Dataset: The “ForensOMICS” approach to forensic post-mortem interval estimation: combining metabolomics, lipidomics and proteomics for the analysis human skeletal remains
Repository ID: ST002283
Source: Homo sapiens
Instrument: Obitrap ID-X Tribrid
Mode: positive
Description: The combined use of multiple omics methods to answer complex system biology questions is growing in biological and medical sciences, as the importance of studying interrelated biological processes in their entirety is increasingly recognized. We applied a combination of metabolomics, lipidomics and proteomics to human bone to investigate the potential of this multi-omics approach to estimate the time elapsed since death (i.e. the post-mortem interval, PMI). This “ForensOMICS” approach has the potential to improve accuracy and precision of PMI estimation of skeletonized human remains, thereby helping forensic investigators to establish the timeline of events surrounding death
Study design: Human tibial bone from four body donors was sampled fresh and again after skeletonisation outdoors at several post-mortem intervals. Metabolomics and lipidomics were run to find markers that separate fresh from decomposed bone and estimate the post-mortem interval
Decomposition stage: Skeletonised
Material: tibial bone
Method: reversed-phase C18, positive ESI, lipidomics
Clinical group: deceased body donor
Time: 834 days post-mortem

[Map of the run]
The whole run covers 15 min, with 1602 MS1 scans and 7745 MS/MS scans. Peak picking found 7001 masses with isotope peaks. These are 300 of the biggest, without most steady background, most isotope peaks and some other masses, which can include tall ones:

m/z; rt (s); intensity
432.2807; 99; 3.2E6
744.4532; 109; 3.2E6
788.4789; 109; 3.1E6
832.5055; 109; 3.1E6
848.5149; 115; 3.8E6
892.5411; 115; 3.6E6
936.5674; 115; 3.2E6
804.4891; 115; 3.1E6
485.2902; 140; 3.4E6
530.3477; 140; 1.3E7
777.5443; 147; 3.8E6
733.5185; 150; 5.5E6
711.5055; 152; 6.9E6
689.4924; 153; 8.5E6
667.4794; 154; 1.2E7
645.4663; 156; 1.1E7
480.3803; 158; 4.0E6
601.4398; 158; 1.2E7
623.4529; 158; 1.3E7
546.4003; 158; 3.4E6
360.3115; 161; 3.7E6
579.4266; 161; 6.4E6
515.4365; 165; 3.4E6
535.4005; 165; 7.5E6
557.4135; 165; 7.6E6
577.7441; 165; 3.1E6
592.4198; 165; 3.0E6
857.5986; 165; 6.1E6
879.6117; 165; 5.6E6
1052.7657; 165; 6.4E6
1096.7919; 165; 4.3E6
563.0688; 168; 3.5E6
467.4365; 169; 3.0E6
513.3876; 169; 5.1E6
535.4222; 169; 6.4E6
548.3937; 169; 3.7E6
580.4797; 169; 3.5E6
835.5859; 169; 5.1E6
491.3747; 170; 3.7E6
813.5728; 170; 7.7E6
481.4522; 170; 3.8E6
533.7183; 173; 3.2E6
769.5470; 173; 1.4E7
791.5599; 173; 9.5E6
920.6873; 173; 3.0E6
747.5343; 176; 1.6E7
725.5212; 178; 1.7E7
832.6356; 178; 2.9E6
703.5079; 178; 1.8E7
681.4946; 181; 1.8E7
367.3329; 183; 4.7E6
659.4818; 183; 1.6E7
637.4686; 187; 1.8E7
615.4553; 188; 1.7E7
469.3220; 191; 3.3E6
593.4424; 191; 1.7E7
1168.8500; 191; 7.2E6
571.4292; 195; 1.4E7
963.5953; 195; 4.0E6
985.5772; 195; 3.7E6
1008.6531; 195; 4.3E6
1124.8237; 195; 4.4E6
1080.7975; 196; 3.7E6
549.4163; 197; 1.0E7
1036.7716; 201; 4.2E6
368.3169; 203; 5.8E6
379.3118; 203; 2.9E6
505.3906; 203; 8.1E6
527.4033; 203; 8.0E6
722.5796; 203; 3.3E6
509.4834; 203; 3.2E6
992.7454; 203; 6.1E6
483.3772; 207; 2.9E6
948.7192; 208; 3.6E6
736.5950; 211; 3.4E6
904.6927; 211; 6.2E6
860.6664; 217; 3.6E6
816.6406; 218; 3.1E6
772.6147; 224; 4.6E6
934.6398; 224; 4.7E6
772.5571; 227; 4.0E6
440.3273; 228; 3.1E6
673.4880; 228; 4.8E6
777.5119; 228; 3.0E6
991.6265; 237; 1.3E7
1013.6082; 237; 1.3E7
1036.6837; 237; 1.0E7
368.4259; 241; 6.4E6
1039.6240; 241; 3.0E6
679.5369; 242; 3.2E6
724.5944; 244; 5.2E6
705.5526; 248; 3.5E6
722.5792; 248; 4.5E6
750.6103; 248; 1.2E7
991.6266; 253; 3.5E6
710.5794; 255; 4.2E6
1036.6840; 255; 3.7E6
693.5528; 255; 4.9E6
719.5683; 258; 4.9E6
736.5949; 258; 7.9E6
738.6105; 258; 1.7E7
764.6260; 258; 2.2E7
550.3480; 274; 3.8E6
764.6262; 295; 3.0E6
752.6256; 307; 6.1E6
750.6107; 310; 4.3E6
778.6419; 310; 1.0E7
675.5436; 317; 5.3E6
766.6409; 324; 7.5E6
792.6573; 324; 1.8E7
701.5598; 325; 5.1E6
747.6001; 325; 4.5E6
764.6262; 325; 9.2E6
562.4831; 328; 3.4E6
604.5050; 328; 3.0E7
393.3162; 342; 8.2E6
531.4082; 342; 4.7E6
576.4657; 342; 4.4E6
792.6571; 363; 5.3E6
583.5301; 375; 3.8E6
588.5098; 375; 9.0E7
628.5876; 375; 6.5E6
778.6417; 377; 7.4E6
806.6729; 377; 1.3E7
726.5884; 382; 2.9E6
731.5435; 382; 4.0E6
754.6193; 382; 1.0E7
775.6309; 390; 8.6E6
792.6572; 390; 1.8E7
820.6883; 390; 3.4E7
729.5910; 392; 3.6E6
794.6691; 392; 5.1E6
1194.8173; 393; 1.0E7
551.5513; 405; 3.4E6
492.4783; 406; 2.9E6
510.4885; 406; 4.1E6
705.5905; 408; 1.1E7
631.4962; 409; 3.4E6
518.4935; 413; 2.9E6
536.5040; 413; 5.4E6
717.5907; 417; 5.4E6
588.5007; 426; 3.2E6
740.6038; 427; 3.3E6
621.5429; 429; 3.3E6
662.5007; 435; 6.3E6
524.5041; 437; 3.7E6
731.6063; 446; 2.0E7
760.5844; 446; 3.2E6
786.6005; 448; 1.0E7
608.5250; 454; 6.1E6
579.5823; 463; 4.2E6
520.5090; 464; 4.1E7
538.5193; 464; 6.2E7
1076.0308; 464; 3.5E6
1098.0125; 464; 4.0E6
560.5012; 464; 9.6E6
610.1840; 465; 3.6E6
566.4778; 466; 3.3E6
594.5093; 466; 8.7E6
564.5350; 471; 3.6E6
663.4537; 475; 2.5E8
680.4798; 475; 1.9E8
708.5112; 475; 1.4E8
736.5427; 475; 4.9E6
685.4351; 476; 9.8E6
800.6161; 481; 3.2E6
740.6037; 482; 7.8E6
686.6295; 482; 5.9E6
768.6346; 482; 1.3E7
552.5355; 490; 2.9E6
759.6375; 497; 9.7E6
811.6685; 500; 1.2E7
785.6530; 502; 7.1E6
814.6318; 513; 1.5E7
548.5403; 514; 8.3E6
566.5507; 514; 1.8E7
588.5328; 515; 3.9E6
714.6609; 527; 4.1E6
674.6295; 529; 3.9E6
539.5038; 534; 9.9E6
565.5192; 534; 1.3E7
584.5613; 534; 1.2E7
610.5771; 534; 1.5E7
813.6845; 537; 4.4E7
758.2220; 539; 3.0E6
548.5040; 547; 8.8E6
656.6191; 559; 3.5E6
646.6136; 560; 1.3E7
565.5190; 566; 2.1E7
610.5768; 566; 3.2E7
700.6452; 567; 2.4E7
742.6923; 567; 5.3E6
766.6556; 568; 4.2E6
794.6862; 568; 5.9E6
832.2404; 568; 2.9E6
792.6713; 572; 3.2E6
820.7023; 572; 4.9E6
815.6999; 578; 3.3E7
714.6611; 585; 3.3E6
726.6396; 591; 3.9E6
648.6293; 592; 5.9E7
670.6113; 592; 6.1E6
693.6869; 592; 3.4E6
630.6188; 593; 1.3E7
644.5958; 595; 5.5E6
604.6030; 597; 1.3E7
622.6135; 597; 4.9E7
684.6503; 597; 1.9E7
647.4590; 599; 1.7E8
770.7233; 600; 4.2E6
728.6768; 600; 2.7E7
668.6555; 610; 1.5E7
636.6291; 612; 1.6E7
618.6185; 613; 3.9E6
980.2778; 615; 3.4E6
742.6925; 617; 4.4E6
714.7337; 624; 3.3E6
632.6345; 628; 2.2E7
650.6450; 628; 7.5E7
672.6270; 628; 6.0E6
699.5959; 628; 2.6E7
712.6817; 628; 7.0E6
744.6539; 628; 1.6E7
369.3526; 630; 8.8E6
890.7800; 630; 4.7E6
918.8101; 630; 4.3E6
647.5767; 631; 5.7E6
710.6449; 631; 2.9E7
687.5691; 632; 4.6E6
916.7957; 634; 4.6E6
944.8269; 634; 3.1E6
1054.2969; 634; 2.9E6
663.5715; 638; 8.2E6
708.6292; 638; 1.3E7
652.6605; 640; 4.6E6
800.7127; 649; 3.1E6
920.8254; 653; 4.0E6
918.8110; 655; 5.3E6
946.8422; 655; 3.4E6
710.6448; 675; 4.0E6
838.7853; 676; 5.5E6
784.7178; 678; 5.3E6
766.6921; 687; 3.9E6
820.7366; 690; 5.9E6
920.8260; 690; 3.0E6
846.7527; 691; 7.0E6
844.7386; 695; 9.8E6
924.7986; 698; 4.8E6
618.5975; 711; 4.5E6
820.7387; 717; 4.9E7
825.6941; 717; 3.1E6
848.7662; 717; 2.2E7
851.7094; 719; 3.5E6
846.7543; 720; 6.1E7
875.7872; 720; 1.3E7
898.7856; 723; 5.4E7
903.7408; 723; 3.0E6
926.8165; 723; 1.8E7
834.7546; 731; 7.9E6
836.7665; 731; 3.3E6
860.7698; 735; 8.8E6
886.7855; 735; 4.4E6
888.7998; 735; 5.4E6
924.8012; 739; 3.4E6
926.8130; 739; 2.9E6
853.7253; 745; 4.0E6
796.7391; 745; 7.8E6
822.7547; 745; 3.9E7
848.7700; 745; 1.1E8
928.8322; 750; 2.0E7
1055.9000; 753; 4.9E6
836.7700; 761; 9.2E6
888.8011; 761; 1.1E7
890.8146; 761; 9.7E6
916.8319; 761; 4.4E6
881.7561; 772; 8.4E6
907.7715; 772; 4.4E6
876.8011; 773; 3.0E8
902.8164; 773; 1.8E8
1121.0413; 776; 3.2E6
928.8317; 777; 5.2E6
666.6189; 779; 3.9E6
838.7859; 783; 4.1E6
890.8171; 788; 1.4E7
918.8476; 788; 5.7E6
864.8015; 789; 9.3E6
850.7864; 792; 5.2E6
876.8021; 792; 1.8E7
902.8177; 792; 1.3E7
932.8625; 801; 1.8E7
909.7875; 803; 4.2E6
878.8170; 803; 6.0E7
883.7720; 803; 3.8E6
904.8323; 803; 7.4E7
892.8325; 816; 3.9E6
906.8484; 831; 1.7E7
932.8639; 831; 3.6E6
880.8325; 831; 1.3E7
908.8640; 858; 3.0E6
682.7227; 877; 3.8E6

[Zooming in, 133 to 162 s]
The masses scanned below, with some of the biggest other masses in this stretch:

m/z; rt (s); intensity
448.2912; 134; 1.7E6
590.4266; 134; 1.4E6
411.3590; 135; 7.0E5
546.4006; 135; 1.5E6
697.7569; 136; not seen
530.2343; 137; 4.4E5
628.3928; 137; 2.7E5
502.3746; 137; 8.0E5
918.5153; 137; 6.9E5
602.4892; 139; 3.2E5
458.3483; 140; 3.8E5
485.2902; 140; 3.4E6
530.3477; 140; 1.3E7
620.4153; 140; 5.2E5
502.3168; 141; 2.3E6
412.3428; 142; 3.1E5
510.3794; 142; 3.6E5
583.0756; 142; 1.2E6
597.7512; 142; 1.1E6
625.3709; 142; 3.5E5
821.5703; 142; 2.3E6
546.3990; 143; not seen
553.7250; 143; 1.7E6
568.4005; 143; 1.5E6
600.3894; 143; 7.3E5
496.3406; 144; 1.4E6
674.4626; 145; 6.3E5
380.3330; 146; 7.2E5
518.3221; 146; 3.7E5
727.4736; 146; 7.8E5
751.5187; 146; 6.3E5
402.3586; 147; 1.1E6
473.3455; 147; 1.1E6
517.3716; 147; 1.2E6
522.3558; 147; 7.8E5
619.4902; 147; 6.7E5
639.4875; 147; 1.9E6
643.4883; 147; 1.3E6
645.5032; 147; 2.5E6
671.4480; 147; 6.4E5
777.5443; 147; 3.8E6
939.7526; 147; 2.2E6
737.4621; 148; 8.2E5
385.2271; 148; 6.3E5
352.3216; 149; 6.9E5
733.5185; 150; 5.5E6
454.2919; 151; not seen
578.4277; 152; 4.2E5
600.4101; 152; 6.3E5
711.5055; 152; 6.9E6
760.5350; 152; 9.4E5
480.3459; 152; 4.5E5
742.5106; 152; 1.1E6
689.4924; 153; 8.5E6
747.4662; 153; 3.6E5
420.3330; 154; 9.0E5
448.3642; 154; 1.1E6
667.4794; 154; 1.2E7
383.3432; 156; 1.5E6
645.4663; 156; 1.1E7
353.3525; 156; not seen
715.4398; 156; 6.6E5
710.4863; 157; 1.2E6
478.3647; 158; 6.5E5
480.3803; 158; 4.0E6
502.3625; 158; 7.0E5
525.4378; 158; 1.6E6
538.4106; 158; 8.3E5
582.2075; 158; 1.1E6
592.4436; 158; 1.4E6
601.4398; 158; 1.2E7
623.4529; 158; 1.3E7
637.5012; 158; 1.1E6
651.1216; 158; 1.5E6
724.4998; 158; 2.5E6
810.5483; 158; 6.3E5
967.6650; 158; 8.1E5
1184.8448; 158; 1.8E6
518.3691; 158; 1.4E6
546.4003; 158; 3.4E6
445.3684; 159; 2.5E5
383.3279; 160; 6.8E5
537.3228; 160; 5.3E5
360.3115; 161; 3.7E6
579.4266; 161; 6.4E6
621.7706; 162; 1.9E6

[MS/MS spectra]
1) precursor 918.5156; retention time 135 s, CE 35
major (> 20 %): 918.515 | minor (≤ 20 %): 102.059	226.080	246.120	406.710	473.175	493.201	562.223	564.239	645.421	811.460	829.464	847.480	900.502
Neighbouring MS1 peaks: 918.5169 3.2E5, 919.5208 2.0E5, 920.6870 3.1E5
Tentatively Verucopeptin, CCC(C)CC(C)CC(C)C=C(C)C1OC(O)(C(C)(O)C(=O)NC2C(=O)N3NCCCC3C(=O)N(O)CC(=O)N(C)CC(=O)NCC(=O)N(C)CC(=O)OC2C(C)C)CCC1OC or a related isomer (C43H73N7O13, [M+Na]+). A better scan would help confirm this.
Possible structures for C43H73N7O13 [M+Na]+ (probability): 0.30 Verucopeptin, CCC(C)CC(C)CC(C)C=C(C)C1OC(O)(C(C)(O)C(=O)NC2C(=O)N3NCCCC3C(=O)N(O)CC(=O)N(C)CC(=O)NCC(=O)N(C)CC(=O)OC2C(C)C)CCC1OC; 0.05 CCC(C)CC(C)CC(C)C=C(C)C(O)C(CCC(=O)C(C)(O)C(=O)N1C(=O)CN(C)C(=O)CNC(=O)CN(C)C(=O)CN(O)C(=O)C2CCCNN2C(=O)C1C(O)C(C)C)OC; 0.65 none of these
Peak assignments: 811.460: C42H63N6O10+; 829.464: C40H66N6NaO11+ loss of C3H7NO2; 900.502: C43H71N7NaO12+ loss of H2O; 918.515: C43H73N7NaO13+ precursor

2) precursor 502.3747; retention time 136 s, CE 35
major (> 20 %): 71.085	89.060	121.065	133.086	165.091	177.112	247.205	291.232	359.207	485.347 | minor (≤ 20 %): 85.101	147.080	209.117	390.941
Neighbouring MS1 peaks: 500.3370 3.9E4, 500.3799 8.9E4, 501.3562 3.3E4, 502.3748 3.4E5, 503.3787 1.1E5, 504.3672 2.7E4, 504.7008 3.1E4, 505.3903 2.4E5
Likely formula C27H48O7 ([M+NH4]+, ion C27H52NO7+).
Possible structures for C27H48O7 [M+NH4]+ (probability): 0.21 CCCCCCC(C)(C)c1ccc(OCCOCCOCCOCCOCCOCCO)cc1; 0.14 CCCCCCCCCc1ccc(OCCOCCOCCOCCOCCOCCO)cc1; 0.65 none of these
Peak assignments: 71.085: C5H11+; 85.101: C6H13+; 121.065: C8H9O+; 147.080: C10H11O+; 165.091: C10H13O2+; 209.117: C12H17O3+; 247.205: C17H27O+; 359.207: C18H31O7+; 485.347: C27H49O7+ loss of NH3

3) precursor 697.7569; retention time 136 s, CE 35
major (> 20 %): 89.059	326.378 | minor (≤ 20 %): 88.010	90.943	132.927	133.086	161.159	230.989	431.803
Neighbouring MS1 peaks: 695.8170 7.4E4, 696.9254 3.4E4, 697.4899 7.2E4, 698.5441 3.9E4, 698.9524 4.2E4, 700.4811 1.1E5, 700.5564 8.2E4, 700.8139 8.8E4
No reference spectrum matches. Formula: undetermined. Small ions: 89.059 C4H9O2+.

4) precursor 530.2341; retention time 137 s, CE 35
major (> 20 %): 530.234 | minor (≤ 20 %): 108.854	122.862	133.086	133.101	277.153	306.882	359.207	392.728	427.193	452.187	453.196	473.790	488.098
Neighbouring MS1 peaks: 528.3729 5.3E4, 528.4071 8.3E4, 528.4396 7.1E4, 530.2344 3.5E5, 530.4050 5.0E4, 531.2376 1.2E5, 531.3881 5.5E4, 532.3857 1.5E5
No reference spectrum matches. Candidate ion formulas, none certain: C19H42NNaO12P+, score 0.19. Neutral losses: C6H6 to 452.187.

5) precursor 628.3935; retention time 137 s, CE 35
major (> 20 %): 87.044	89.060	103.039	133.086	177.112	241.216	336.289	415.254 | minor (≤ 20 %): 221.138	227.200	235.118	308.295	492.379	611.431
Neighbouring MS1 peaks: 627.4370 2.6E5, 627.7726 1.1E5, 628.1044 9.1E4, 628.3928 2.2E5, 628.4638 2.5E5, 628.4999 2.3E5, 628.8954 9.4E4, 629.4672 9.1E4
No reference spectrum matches. Formula: undetermined. Small ions: 103.039 C4H7O3+, 89.060 C4H9O2+, 87.044 C4H7O2+. The spectrum may be mixed.

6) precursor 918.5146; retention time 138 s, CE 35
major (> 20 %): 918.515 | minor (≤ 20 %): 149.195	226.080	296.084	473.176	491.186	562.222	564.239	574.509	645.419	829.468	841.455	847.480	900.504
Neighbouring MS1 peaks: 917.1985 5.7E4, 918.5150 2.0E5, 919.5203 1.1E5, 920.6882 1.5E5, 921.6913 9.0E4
Tentatively Verucopeptin, CCC(C)CC(C)CC(C)C=C(C)C1OC(O)(C(C)(O)C(=O)NC2C(=O)N3NCCCC3C(=O)N(O)CC(=O)N(C)CC(=O)NCC(=O)N(C)CC(=O)OC2C(C)C)CCC1OC or a related isomer (C43H73N7O13, [M+Na]+).
Possible structures for C43H73N7O13 [M+Na]+ (probability): 0.41 Verucopeptin, CCC(C)CC(C)CC(C)C=C(C)C1OC(O)(C(C)(O)C(=O)NC2C(=O)N3NCCCC3C(=O)N(O)CC(=O)N(C)CC(=O)NCC(=O)N(C)CC(=O)OC2C(C)C)CCC1OC; 0.08 CCC(C)CC(C)CC(C)C=C(C)C(O)C(CCC(=O)C(C)(O)C(=O)N1C(=O)CN(C)C(=O)CNC(=O)CN(C)C(=O)CN(O)C(=O)C2CCCNN2C(=O)C1C(O)C(C)C)OC; 0.51 none of these
Peak assignments: 841.455: C42H66N4NaO12+ loss of CH7N3O; 900.504: C43H71N7NaO12+ loss of H2O; 918.515: C43H73N7NaO13+ precursor

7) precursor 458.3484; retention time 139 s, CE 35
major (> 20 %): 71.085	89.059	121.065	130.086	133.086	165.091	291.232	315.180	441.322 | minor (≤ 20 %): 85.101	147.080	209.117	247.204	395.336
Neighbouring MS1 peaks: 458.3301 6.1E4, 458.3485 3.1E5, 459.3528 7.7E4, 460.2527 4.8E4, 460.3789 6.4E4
Ion formula C25H48NO6+; adduct and structure open.
Peak assignments: 71.085: C5H11+; 85.101: C6H13+; 121.065: C8H9O+; 147.080: C10H11O+; 165.091: C10H13O2+; 209.117: C12H17O3+; 247.204: C17H27O+; 315.180: C16H27O6+; 441.322: C25H45O6+ loss of NH3

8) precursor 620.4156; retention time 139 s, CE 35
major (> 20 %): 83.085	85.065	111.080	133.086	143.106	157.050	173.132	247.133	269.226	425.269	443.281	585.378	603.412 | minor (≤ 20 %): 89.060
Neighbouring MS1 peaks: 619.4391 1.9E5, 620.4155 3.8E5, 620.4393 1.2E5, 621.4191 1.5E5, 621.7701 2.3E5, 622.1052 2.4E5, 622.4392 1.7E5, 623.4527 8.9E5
Tentative composition C35H58NO8+. This ion alone may not settle the call.
Peak assignments: 83.085: C6H11+; 85.065: C5H9O+; 111.080: C7H11O+; 143.106: C8H15O2+; 157.050: C7H9O4+; 173.132: C13H17+; 247.133: C15H19O3+; 269.226: C20H29+; 585.378: C35H53O7+ loss of H2O + NH3; 603.412: C35H57NO7+•

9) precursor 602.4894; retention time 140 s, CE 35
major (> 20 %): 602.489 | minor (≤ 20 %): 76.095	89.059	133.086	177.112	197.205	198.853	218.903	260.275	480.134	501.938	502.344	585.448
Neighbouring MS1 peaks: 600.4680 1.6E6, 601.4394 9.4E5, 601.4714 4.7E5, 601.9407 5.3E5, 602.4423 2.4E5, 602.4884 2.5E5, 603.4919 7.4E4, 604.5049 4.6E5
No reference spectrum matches. Formula: undetermined. Small ions: 89.059 C4H9O2+. The spectrum may be mixed.

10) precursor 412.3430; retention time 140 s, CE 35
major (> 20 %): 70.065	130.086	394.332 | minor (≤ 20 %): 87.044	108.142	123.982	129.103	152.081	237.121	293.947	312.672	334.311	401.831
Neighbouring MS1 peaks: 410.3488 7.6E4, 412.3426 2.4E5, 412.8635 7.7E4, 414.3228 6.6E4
Tentative composition C24H46NO4+.
Peak assignments: 70.065: C4H8N+; 87.044: C4H7O2+; 130.086: C6H12NO2+; 334.311: C22H40NO+ loss of C2H6O3; 394.332: C24H44NO3+ loss of H2O

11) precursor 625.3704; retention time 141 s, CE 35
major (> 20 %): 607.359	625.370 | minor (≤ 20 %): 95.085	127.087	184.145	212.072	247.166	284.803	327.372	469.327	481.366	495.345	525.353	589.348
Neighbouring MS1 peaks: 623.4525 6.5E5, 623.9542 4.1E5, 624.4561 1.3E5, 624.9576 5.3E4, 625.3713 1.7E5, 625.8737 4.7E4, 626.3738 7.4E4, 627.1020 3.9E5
Tentative composition C35H54NaO8+.
Peak assignments: 95.085: C7H11+; 247.166: C14H24NaO2+; 469.327: C28H46NaO4+; 525.353: C31H50NaO5+; 607.359: C35H52NaO7+ loss of H2O; 625.370: C35H54NaO8+ precursor

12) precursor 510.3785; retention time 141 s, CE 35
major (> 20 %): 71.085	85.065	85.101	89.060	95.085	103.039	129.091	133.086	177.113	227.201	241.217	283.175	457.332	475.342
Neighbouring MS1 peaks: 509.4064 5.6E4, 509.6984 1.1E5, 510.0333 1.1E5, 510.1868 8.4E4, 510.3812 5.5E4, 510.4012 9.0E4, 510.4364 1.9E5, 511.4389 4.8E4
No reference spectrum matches. Formula: undetermined. Neutral losses: H2O + NH3 to 475.342. Small ions: 129.091 C7H13O2+, 103.039 C4H7O3+, 95.085 C7H11+, 89.060 C4H9O2+, 85.101 C6H13+, 85.065 C5H9O+, 71.085 C5H11+. The spectrum may be mixed.

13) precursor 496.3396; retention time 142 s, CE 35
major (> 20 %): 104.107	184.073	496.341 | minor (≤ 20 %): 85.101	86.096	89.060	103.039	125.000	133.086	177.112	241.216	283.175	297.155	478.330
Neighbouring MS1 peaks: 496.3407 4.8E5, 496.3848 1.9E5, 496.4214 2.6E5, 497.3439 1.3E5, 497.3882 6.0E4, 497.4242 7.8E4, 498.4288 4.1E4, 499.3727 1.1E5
Level 3: LPC 16:0 | C24H50NO7P | [M+H]+.
Peak assignments: 86.096: C5H12N+; 103.039: C4H7O3+; 104.107: C5H14NO+; 125.000: C2H6O4P+; 184.073: C5H15NO4P+; 241.216: C15H29O2+; 478.330: C24H49NO6P+ loss of H2O; 496.341: C24H51NO7P+ precursor

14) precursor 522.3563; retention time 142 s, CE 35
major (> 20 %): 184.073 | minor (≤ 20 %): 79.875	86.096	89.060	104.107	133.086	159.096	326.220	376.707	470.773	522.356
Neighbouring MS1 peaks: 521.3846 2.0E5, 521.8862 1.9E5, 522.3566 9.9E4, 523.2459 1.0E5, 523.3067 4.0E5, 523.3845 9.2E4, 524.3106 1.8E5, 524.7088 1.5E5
Ion formula C26H53NO7P+; adduct and structure open. Likely class: Glycerophospholipids.
Peak assignments: 86.096: C5H12N+; 104.107: C5H14NO+; 184.073: C5H15NO4P+; 522.356: C26H53NO7P+ precursor

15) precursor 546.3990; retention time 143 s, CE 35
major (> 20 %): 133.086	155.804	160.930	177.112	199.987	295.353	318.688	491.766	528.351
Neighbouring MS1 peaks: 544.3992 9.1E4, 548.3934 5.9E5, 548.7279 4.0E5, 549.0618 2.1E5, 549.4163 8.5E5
Tentative composition C29H56NO8+. A better scan would help confirm this.

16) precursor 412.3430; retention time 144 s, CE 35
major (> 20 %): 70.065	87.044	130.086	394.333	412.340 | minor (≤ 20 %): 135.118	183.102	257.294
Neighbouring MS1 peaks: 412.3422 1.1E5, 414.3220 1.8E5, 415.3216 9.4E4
Tentative composition C24H46NO4+.
Peak assignments: 70.065: C4H8N+; 87.044: C4H7O2+; 130.086: C6H12NO2+; 183.102: C10H15O3+; 394.333: C24H44NO3+ loss of H2O; 412.340: C24H46NO4+ precursor

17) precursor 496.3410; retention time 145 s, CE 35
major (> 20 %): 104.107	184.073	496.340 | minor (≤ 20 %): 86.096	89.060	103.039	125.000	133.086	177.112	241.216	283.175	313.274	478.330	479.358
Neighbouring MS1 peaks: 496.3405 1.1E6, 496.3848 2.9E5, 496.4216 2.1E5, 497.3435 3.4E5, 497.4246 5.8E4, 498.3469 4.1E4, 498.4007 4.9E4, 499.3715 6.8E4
Lipid: LPC 16:0 (C24H50NO7P, [M+H]+).
Peak assignments: 86.096: C5H12N+; 103.039: C4H7O3+; 104.107: C5H14NO+; 125.000: C2H6O4P+; 184.073: C5H15NO4P+; 478.330: C24H49NO6P+ loss of H2O; 496.340: C24H51NO7P+ precursor

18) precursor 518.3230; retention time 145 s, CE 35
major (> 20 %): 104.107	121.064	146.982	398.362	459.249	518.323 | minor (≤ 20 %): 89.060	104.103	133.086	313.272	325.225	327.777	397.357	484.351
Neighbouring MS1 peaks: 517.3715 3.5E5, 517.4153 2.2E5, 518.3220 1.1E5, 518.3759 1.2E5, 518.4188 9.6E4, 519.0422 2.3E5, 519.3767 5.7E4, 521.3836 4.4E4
A weak lead: LPC 16:0, C24H50NO7P, [M+Na]+. The spectrum may be mixed.
Peak assignments: 104.107: C5H14NO+; 121.064: C8H9O+; 146.982: C2H5NaO4P+; 459.249: C21H41NaO7P+ loss of C3H9N; 518.323: C24H50NNaO7P+ precursor

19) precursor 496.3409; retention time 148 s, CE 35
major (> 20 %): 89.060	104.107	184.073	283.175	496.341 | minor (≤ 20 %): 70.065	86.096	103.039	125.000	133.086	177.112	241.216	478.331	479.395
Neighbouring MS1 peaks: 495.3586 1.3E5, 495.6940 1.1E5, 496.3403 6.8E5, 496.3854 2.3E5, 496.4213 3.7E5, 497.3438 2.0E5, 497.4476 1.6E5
Level 3: C24H50NO7P | [M+H]+ | LPC 16:0 or isomer.
Peak assignments: 86.096: C5H12N+; 104.107: C5H14NO+; 125.000: C2H6O4P+; 184.073: C5H15NO4P+; 496.341: C24H51NO7P+ precursor

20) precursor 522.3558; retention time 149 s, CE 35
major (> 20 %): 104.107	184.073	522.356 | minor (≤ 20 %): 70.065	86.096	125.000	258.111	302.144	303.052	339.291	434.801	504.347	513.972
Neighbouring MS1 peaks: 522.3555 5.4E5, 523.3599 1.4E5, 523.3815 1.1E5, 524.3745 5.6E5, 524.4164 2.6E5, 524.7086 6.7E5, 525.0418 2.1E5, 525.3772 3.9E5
[M+H]+ of LPC 18:1, C26H52NO7P (rule-based lipid annotation).
Peak assignments: 86.096: C5H12N+; 104.107: C5H14NO+; 125.000: C2H6O4P+; 184.073: C5H15NO4P+; 522.356: C26H53NO7P+ precursor

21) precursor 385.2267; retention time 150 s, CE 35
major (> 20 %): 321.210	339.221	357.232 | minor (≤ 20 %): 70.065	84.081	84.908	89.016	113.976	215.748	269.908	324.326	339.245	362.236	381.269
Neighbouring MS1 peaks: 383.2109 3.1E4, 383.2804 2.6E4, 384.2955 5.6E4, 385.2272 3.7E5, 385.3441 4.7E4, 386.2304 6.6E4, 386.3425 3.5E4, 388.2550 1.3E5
Tentative composition C16H34NO9+. The selected precursor is its M+1 isotope peak.

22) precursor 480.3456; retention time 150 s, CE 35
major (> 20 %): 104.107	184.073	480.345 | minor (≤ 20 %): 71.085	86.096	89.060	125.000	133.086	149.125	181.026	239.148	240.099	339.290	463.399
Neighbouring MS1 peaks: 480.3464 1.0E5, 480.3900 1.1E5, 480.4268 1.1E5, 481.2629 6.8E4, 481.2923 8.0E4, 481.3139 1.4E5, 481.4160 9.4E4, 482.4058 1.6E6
Likely formula C24H50NO6P ([M+H]+, ion C24H51NO6P+).
Peak assignments: 71.085: C5H11+; 86.096: C5H12N+; 104.107: C5H14NO+; 125.000: C2H6O4P+; 181.026: C5H10O5P+; 184.073: C5H15NO4P+; 240.099: C8H19NO5P+; 339.290: C21H39O3+; 480.345: C24H51NO6P+ precursor

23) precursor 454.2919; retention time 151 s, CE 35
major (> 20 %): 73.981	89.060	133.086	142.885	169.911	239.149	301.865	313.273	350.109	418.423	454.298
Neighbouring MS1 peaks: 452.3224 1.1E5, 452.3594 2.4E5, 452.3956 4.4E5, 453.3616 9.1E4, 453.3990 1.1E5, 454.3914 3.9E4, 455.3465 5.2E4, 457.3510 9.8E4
Lipid: LPE 16:0 (C21H44NO7P, [M+H]+).
Peak assignments: 89.060: C4H9O2+; 313.273: C19H37O3+; 454.298: C21H45NO7P+ precursor

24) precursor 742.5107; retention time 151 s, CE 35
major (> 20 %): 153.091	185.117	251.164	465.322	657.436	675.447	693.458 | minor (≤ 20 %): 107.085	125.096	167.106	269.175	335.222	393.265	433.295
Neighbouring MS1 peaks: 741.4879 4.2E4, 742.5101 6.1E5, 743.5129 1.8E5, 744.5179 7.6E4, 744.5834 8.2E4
[M+NH4]+ of C40H68O11; probably Nigericin, COC1CC(CC2CCC(C)C(C(C)C(=O)O)O2)OC2(OC(C)(C3CCC(C)(C4OC(C5OC(O)(CO)C(C)CC5C)CC4C)O3)CC2C)C1C or a near isomer.
Possible structures for C40H68O11 [M+NH4]+ (probability): 0.34 Nigericin, COC1CC(CC2CCC(C)C(C(C)C(=O)O)O2)OC2(OC(C)(C3CCC(C)(C4OC(C5OC(O)(CO)C(C)CC5C)CC4C)O3)CC2C)C1C; 0.08 Abierixin, COC1CC(CC(O)CCC(C)C=C(C)C(=O)O)OC2(OC(C)(C3CCC(C)(C4OC(C5OC(O)(CO)C(C)CC5C)CC4C)O3)CC2C)C1C; 0.58 none of these
Peak assignments: 107.085: C8H11+; 125.096: C8H13O+; 153.091: C9H13O2+; 167.106: C10H15O2+; 185.117: C10H17O3+; 251.164: C15H23O3+; 269.175: C15H25O4+; 335.222: C20H31O4+; 393.265: C26H35NO2+•; 433.295: C26H41O5+; 465.322: C27H45O6+; 657.436: C39H61O8+; 675.447: C39H63O9+; 693.458: C39H65O10+

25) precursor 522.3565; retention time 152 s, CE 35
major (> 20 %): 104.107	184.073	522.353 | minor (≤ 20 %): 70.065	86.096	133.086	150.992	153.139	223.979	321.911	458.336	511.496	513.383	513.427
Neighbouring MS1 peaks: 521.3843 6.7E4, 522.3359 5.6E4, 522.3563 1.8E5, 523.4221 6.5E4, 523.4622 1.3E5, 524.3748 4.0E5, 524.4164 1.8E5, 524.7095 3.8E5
Lipid: LPC 18:1 (C26H52NO7P, [M+H]+).
Peak assignments: 70.065: C4H8N+; 86.096: C5H12N+; 104.107: C5H14NO+; 184.073: C5H15NO4P+; 522.353: C26H53NO7P+ precursor

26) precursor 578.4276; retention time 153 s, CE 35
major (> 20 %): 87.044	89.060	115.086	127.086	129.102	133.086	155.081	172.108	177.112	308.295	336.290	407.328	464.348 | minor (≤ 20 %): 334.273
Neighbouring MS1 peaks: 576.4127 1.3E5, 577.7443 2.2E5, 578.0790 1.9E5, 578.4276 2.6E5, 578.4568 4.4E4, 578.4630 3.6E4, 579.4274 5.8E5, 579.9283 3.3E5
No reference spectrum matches. Formula: undetermined. Small ions: 172.108 C7H14N3O2+, 155.081 C7H11N2O2+, 129.102 C6H13N2O+, 127.086 C6H11N2O+, 115.086 C5H11N2O+, 89.060 C4H9O2+, 87.044 C4H7O2+. The spectrum may be mixed.

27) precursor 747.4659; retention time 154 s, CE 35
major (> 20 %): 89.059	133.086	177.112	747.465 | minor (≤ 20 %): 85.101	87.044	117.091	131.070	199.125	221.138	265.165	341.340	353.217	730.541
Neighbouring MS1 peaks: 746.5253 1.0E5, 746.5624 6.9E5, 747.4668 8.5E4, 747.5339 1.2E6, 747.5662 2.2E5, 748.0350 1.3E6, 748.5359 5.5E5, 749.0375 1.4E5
Appears at about the same time as scan 24, and the two masses fit one molecule, C40H68O11, as [M+NH4]+ there and [M+Na]+ here. [M+Na]+ of C40H68O11; probably Nigericin, COC1CC(CC2CCC(C)C(C(C)C(=O)O)O2)OC2(OC(C)(C3CCC(C)(C4OC(C5OC(O)(CO)C(C)CC5C)CC4C)O3)CC2C)C1C or a near isomer. This ion alone may not settle the call. The spectrum may be mixed.
Peak assignments: 85.101: C6H13+; 87.044: C4H7O2+; 117.091: C6H13O2+; 131.070: C6H11O3+; 265.165: C12H25O6+; 341.340: C22H45O2+; 353.217: C16H33O8+; 747.465: C40H68NaO11+ precursor

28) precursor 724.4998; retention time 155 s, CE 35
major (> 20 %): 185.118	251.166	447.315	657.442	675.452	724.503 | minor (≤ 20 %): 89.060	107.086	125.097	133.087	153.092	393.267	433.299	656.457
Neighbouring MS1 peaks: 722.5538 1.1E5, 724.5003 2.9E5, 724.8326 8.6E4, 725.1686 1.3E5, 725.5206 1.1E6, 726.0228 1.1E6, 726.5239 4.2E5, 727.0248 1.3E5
Ion formula C40H70NO10+; adduct and structure open. This ion alone may not settle the call.
Peak assignments: 107.086: C8H11+; 251.166: C18H21N+•; 393.267: C26H35NO2+•; 657.442: C35H63NO10+•; 724.503: C40H70NO10+ precursor

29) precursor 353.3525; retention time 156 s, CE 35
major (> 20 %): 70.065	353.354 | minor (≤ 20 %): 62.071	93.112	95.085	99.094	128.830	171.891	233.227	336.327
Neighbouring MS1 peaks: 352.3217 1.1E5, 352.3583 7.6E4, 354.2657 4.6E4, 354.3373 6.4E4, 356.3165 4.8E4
Ion formula C22H45N2O+; adduct and structure open.
Peak assignments: 70.065: C4H8N+; 95.085: C7H11+; 336.327: C22H42NO+ loss of NH3; 353.354: C22H45N2O+ precursor

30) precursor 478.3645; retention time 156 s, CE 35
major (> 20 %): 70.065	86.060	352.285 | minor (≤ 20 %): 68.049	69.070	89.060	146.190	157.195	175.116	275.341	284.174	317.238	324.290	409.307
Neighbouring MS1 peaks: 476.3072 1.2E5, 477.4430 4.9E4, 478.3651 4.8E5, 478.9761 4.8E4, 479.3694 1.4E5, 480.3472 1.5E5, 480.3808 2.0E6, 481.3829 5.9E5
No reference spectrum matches. Candidate ion formulas, none certain: C27H48N3O4+, score 0.76. If right, neutral C27H47N3O4, [M+H]+. Under C27H48N3O4+: fragments: 409.307 C23H41N2O4+, 352.285 C21H38NO3+, 324.290 C20H38NO2+, 86.060 C4H8NO+, 70.065 C4H8N+, 68.049 C4H6N+.

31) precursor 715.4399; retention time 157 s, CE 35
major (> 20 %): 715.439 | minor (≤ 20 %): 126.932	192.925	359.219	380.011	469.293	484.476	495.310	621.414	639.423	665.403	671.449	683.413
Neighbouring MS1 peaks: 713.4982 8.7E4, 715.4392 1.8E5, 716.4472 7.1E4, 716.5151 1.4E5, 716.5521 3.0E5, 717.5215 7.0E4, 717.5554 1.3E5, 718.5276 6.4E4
Tentatively COC1CC(CC2CCC(C)C(C(C)C(=O)O)O2)OC2(OC(C)(C3CCC(C)(C4OC(C5OC(=O)C(C)CC5C)CC4C)O3)CC2C)C1C (C39H64O10, [M+Na]+).
Possible structures for C39H64O10 [M+Na]+ (probability): 0.59 COC1CC(CC2CCC(C)C(C(C)C(=O)O)O2)OC2(OC(C)(C3CCC(C)(C4OC(C5OC(=O)C(C)CC5C)CC4C)O3)CC2C)C1C; 0.41 none of these
Peak assignments: 359.219: C20H32NaO4+; 671.449: C38H64NaO8+ loss of CO2; 683.413: C38H60NaO9+ loss of CH4O; 715.439: C39H64NaO10+ precursor

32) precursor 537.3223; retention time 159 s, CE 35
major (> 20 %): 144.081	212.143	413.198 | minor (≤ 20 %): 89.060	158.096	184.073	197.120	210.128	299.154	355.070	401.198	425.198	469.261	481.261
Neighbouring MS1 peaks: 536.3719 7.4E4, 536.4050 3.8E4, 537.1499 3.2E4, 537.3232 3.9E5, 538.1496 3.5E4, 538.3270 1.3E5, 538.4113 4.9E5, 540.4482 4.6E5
Likely formula C34H40N4O2 ([M+H]+, ion C34H41N4O2+).
Possible structures for C34H40N4O2 [M+H]+ (probability): 0.14 Streptoazine C, CC(C)=CCC12CC3C(=O)N4C(CC5(CC=C(C)C)c6ccccc6N(C)C45)C(=O)N3C1N(C)c1ccccc12; 0.12 C=CC(C)(C)C12CC3C(=O)N4C(CC5(C(C)(C)C=C)c6ccccc6N(C)C45)C(=O)N3C1N(C)c1ccccc12 (in silico); 0.74 none of these
Peak assignments: 144.081: C10H10N+; 158.096: C11H12N+; 210.128: C15H16N+; 212.143: C15H18N+; 299.154: C21H19N2+; 401.198: C24H25N4O2+; 413.198: C25H25N4O2+; 469.261: C29H33N4O2+ loss of C5H8; 481.261: C30H33N4O2+ loss of C4H8

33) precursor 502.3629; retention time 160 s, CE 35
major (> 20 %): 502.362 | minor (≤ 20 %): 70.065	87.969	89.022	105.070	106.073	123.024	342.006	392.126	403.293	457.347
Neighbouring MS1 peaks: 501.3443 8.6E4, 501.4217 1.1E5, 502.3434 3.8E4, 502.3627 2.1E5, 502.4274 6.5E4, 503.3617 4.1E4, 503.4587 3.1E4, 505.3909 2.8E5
Tentative composition C27H49N3NaO4+. This ion alone may not settle the call.
Peak assignments: 70.065: C4H8N+; 89.022: C3H5O3+; 105.070: C8H9+; 403.293: C22H40N2NaO3+ loss of C5H9NO; 502.362: C27H49N3NaO4+ precursor

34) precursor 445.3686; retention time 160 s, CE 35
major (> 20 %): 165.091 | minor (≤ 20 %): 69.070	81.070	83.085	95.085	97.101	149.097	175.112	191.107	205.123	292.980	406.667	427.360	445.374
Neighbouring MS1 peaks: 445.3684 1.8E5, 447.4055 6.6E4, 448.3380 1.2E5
Ion formula C29H49O3+; adduct and structure open.
Peak assignments: 69.070: C5H9+; 81.070: C6H9+; 83.085: C6H11+; 95.085: C7H11+; 97.101: C7H13+; 149.097: C10H13O+; 165.091: C10H13O2+; 175.112: C12H15O+; 191.107: C12H15O2+; 205.123: C13H17O2+

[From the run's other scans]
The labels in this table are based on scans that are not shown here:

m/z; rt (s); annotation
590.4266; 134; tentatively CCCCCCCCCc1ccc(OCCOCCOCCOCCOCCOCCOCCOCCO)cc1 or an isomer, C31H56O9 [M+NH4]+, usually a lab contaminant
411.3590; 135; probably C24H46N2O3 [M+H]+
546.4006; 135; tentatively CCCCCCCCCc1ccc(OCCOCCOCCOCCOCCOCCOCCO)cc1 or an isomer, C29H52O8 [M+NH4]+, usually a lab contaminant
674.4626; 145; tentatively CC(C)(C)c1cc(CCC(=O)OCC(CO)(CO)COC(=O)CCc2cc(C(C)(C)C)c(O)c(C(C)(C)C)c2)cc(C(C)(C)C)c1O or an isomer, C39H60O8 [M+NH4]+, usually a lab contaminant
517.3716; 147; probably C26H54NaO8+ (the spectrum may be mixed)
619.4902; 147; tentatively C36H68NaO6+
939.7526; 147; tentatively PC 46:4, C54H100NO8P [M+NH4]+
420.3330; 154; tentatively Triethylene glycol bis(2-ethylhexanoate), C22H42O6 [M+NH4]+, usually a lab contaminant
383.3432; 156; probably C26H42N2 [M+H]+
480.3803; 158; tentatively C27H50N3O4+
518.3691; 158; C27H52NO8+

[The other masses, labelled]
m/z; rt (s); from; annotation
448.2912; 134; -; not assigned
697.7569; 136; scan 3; not assigned
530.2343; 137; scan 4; not assigned
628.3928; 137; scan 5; not assigned
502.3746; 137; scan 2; probably C27H48O7 [M+NH4]+, in a PEG-type series, so probably a contaminant
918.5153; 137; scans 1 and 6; tentatively Verucopeptin or an isomer, C43H73N7O13 [M+Na]+
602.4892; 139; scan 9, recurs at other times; not assigned (perhaps background, or a peak's tail)
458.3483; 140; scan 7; C25H48NO6+
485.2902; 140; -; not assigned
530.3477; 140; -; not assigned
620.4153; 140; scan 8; tentatively C35H58NO8+
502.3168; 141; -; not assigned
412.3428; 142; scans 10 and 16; tentatively C24H46NO4+
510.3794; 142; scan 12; not assigned
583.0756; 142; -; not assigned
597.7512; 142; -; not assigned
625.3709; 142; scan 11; tentatively C35H54NaO8+
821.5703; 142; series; probably a PEG-type polymer or detergent, one of a series with steps of C2H4O
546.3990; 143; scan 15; tentatively C29H56NO8+ (not in the survey scan, so doubtful)
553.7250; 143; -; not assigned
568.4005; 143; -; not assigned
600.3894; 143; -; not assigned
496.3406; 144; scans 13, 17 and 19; LPC 16:0, C24H50NO7P [M+H]+
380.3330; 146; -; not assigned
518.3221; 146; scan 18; tentatively LPC 16:0, C24H50NO7P [M+Na]+ (the spectrum may be mixed)
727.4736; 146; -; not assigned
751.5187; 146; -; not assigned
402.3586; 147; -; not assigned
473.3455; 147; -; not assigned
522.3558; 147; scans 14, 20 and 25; LPC 18:1, C26H52NO7P [M+H]+
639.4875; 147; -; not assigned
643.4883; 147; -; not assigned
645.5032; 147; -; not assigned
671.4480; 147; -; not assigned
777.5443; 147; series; probably a PEG-type polymer or detergent, one of a series with steps of C2H4O
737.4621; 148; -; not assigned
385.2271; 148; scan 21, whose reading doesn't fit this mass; not assigned
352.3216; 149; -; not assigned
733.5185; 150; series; probably a PEG-type polymer or detergent, one of a series with steps of C2H4O
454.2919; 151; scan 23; LPE 16:0, C21H44NO7P [M+H]+ (not in the survey scan, so doubtful)
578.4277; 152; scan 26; not assigned
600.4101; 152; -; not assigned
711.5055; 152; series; probably a PEG-type polymer or detergent, one of a series with steps of C2H4O
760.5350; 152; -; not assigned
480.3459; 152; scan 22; probably C24H50NO6P [M+H]+
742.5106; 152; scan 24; likely Nigericin or an isomer, C40H68O11 [M+NH4]+
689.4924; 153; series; probably a PEG-type polymer or detergent, one of a series with steps of C2H4O
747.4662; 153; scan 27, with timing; probably [M+Na]+ of the molecule that gives 742.5106 (likely Nigericin or an isomer)
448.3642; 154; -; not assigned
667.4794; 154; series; probably a PEG-type polymer or detergent, one of a series with steps of C2H4O
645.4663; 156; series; probably a PEG-type polymer or detergent, one of a series with steps of C2H4O
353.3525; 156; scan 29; C22H45N2O+ (not in the survey scan, so doubtful)
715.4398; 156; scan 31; tentatively COC1CC(CC2CCC(C)C(C(C)C(=O)O)O2)OC2(OC(C)(C3CCC(C)(C4OC(C5OC(=O)C(C)CC5C)CC4C)O3)CC2C)C1C, C39H64O10 [M+Na]+
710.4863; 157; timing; probably [M+NH4]+ of the molecule that gives 715.4398 (C39H64O10)
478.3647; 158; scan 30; not assigned
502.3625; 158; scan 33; tentatively C27H49N3NaO4+
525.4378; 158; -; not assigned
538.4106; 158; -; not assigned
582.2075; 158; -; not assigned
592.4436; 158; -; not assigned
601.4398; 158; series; probably a PEG-type polymer or detergent, one of a series with steps of C2H4O
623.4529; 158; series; probably a PEG-type polymer or detergent, one of a series with steps of C2H4O
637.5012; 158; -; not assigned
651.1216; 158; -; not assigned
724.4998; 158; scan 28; probably C40H70NO10+
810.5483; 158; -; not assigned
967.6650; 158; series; probably a PEG-type polymer or detergent, one of a series with steps of C2H4O
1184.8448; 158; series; probably a PEG-type polymer or detergent, one of a series with steps of C2H4O
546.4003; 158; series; probably a PEG-type polymer or detergent, one of a series with steps of C2H4O
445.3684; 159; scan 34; C29H49O3+
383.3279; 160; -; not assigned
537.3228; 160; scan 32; probably C34H40N4O2 [M+H]+
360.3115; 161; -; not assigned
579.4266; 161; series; probably a PEG-type polymer or detergent, one of a series with steps of C2H4O
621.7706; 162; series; probably a PEG-type polymer or detergent, one of a series with steps of C2H4O

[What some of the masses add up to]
- At 152 s, 2 masses probably come from one molecule, likely Nigericin or an isomer (C40H68O11): 742.5106 [M+NH4]+ and 747.4662 [M+Na]+.
- At 156 s, 2 masses probably come from one molecule, tentatively COC1CC(CC2CCC(C)C(C(C)C(=O)O)O2)OC2(OC(C)(C3CCC(C)(C4OC(C5OC(=O)C(C)CC5C)CC4C)O3)CC2C)C1C (C39H64O10): 715.4398 [M+Na]+ and 710.4863 [M+NH4]+.